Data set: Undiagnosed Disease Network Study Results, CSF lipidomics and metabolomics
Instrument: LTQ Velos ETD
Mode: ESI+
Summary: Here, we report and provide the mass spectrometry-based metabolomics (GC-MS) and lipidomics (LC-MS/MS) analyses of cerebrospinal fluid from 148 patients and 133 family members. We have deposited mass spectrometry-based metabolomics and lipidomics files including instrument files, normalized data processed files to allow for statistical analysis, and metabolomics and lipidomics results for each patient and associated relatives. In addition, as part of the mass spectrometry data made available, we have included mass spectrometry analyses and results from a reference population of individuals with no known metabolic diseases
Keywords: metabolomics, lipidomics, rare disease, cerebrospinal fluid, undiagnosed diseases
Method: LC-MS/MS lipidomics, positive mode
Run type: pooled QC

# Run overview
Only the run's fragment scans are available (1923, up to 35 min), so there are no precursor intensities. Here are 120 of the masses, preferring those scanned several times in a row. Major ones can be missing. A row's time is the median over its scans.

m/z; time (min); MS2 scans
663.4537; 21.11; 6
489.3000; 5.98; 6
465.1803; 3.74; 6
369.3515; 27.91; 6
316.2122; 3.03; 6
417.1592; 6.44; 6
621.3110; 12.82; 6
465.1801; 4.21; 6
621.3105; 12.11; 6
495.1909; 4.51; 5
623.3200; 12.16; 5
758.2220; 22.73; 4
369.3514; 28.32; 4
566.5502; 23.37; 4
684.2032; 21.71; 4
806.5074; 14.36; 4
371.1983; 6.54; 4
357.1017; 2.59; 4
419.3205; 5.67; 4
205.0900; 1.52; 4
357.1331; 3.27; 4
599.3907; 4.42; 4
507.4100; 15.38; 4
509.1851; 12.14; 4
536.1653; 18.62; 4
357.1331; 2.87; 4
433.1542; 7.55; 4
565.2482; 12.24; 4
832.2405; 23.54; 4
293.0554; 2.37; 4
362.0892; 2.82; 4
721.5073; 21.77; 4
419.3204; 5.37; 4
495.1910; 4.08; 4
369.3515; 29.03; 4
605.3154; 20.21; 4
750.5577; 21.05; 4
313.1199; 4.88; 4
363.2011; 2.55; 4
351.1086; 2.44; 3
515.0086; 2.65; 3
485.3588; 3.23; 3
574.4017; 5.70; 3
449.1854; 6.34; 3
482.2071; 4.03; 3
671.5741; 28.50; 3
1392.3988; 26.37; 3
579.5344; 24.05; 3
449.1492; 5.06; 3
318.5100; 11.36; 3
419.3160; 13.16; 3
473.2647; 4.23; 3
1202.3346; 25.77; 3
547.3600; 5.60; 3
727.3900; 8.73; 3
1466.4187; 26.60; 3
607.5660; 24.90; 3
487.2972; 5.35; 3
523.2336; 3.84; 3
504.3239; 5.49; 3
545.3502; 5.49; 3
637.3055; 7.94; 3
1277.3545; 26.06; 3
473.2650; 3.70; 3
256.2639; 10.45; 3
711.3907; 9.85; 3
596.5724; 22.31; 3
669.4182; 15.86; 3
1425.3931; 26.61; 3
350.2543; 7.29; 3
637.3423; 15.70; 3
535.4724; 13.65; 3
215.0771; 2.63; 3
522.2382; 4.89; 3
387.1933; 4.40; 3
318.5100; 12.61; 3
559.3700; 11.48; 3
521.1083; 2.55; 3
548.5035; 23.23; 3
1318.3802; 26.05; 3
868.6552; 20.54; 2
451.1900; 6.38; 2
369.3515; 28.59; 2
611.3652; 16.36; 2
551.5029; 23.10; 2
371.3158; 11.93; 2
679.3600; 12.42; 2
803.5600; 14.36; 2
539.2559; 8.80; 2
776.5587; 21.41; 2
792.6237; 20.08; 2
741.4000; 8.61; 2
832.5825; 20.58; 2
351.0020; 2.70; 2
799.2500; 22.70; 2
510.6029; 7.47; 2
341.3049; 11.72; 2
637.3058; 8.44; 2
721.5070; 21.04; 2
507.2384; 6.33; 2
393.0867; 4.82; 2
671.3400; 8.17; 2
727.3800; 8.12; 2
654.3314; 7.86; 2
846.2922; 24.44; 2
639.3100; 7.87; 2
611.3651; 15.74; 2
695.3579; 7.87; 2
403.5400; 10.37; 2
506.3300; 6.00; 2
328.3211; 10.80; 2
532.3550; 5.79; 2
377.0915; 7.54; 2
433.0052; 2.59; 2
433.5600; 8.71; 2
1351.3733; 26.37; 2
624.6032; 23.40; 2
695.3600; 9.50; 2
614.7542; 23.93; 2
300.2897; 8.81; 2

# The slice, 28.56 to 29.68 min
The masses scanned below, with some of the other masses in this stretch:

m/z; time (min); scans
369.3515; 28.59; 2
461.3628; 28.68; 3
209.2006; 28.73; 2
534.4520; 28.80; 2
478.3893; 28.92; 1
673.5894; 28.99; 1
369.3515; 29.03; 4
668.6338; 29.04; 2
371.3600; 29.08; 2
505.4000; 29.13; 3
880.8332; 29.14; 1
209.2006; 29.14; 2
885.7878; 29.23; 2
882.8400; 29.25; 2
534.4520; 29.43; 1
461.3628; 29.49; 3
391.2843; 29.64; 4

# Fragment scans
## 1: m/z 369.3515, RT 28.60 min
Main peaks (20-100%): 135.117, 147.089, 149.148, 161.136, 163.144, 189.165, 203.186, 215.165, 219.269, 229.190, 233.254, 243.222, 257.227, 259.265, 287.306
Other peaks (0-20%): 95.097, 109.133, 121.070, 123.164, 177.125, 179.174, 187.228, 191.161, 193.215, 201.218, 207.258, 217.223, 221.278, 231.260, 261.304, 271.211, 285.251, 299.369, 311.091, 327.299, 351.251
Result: Ion formula probably C27H45+. A better scan would help confirm this. Some main peaks are unassigned, so the spectrum may be mixed.

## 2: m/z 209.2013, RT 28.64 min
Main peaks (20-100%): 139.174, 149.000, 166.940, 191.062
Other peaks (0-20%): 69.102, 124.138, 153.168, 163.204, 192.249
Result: The ion is C13H25N2+. A better scan would help confirm this. Some main peaks are unassigned, so the spectrum may be mixed.

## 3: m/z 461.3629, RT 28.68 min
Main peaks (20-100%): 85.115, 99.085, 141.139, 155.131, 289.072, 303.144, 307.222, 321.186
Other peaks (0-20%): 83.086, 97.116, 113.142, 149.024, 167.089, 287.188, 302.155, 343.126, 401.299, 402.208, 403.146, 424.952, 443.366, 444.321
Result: Ion formula probably C29H49O4+. This ion alone may not settle the call. Some main peaks are unassigned, so the spectrum may be mixed.

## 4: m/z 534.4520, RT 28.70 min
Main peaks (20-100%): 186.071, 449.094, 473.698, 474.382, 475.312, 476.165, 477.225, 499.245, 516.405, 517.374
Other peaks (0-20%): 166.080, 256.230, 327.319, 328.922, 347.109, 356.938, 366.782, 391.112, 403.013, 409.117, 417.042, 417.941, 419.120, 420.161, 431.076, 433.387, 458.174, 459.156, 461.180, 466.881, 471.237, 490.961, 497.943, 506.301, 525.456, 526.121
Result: Ion formula probably C33H60NO4+. A better scan would help confirm this. Some main peaks are unassigned, so the spectrum may be mixed.

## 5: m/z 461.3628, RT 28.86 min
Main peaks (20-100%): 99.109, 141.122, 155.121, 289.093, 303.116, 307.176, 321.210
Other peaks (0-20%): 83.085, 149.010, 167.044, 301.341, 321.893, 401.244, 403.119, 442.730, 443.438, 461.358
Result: Ion formula probably C29H49O4+. This ion alone may not settle the call. Some main peaks are unassigned, so the spectrum may be mixed.

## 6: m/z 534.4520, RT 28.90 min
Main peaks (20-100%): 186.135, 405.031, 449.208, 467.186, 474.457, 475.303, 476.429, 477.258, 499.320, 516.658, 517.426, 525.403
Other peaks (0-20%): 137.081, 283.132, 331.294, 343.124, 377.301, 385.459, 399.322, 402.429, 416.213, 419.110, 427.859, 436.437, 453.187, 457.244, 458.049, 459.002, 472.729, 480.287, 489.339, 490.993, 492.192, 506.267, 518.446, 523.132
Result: Ion formula probably C33H60NO4+.

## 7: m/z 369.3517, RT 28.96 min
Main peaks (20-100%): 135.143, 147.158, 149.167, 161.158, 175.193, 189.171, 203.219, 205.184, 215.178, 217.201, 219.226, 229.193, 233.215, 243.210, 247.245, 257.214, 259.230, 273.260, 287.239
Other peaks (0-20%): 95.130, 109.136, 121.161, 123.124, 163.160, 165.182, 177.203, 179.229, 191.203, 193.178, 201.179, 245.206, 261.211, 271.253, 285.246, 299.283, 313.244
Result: Ion formula probably C27H45+. Some main peaks are unassigned, so the spectrum may be mixed.

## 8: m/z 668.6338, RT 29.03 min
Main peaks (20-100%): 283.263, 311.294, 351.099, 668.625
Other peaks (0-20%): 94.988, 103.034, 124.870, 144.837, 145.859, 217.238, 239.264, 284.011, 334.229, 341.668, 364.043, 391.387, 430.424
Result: Ion formula probably C45H82NO2+.

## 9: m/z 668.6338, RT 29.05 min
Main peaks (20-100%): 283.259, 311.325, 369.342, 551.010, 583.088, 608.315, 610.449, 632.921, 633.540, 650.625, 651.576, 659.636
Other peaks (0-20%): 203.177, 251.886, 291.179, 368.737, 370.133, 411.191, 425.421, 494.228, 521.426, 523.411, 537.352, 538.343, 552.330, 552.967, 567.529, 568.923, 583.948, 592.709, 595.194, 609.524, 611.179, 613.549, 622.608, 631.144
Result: Ion formula probably C45H82NO2+. A better scan would help confirm this.

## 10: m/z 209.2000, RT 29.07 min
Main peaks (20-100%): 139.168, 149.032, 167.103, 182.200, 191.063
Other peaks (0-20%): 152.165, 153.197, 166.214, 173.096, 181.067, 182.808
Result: Likely siloxane background ion. A better scan would help confirm this.

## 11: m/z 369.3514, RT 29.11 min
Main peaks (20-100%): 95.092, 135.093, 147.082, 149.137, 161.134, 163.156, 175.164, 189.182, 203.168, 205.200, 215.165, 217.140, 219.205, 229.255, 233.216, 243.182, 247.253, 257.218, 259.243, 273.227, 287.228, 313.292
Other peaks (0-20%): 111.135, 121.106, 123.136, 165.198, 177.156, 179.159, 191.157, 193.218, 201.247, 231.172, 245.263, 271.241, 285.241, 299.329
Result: Ion formula probably C27H45+. A better scan would help confirm this. Some main peaks are unassigned, so the spectrum may be mixed.

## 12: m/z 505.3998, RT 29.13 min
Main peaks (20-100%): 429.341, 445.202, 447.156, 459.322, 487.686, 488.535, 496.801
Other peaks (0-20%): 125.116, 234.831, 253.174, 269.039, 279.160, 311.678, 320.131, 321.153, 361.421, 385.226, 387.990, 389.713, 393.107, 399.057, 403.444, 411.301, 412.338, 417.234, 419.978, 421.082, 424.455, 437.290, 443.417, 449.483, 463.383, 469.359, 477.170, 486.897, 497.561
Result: Ion formula probably C30H53N2O4+. A better scan would help confirm this. Some main peaks are unassigned, so the spectrum may be mixed.

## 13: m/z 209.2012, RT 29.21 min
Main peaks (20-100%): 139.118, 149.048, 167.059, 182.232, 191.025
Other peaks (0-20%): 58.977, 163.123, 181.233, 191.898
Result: Likely siloxane background ion. A better scan would help confirm this.

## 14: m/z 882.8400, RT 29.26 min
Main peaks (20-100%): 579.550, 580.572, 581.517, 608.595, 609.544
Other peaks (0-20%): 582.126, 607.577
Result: Ion formula probably C55H110NO6+. What was isolated is the M+2 isotope of that ion.

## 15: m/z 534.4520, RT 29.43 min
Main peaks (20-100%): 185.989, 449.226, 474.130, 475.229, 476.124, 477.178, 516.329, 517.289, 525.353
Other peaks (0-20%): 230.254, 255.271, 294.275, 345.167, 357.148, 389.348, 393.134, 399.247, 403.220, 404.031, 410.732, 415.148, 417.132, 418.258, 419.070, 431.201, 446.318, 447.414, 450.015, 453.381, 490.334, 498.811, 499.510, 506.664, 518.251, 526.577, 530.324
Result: Ion formula probably C33H60NO4+. A better scan would help confirm this.

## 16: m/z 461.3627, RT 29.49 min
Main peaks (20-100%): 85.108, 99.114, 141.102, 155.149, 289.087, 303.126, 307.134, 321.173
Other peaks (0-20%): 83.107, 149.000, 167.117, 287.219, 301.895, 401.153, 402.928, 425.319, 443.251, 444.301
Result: Ion formula probably C29H49O4+. This ion alone may not settle the call. Some main peaks are unassigned, so the spectrum may be mixed.

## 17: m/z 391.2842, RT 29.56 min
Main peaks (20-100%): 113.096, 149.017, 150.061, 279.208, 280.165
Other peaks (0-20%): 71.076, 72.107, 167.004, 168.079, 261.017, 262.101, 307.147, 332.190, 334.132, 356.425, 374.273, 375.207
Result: Ion formula probably C24H39O4+. Some main peaks are unassigned, so the spectrum may be mixed.

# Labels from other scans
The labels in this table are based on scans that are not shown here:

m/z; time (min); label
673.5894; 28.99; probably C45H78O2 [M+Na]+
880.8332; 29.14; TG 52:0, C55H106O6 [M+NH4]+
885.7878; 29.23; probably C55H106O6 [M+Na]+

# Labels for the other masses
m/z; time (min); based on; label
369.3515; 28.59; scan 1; tentatively C27H45+ (the spectrum may be mixed)
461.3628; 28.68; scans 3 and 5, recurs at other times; tentatively C29H49O4+ (the spectrum may be mixed) (perhaps background, or a peak's tail)
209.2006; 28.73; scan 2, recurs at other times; probably C13H25N2+ (the spectrum may be mixed) (perhaps background, or a peak's tail)
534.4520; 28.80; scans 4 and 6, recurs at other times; tentatively C33H60NO4+ (the spectrum may be mixed) (perhaps background, or a peak's tail)
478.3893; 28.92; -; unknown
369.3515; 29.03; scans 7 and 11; tentatively C27H45+ (the spectrum may be mixed)
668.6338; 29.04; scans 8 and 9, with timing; probably [M+NH4]+ of the molecule that gives 673.5894 (C45H78O2)
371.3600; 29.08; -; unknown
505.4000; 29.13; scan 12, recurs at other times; tentatively C30H53N2O4+ (the spectrum may be mixed) (perhaps background, or a peak's tail)
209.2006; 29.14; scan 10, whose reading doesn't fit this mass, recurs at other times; unknown (perhaps background, or a peak's tail)
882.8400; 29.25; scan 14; perhaps an isotope peak of C55H110NO6+
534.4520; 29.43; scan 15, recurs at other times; tentatively C33H60NO4+ (perhaps background, or a peak's tail)
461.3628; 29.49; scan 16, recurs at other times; tentatively C29H49O4+ (the spectrum may be mixed) (perhaps background, or a peak's tail)
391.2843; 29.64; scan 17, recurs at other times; tentatively C24H39O4+ (the spectrum may be mixed) (perhaps background, or a peak's tail)

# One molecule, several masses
- At 28.99 min, 2 masses probably come from one molecule, C45H78O2: 673.5894 [M+Na]+ and 668.6338 [M+NH4]+.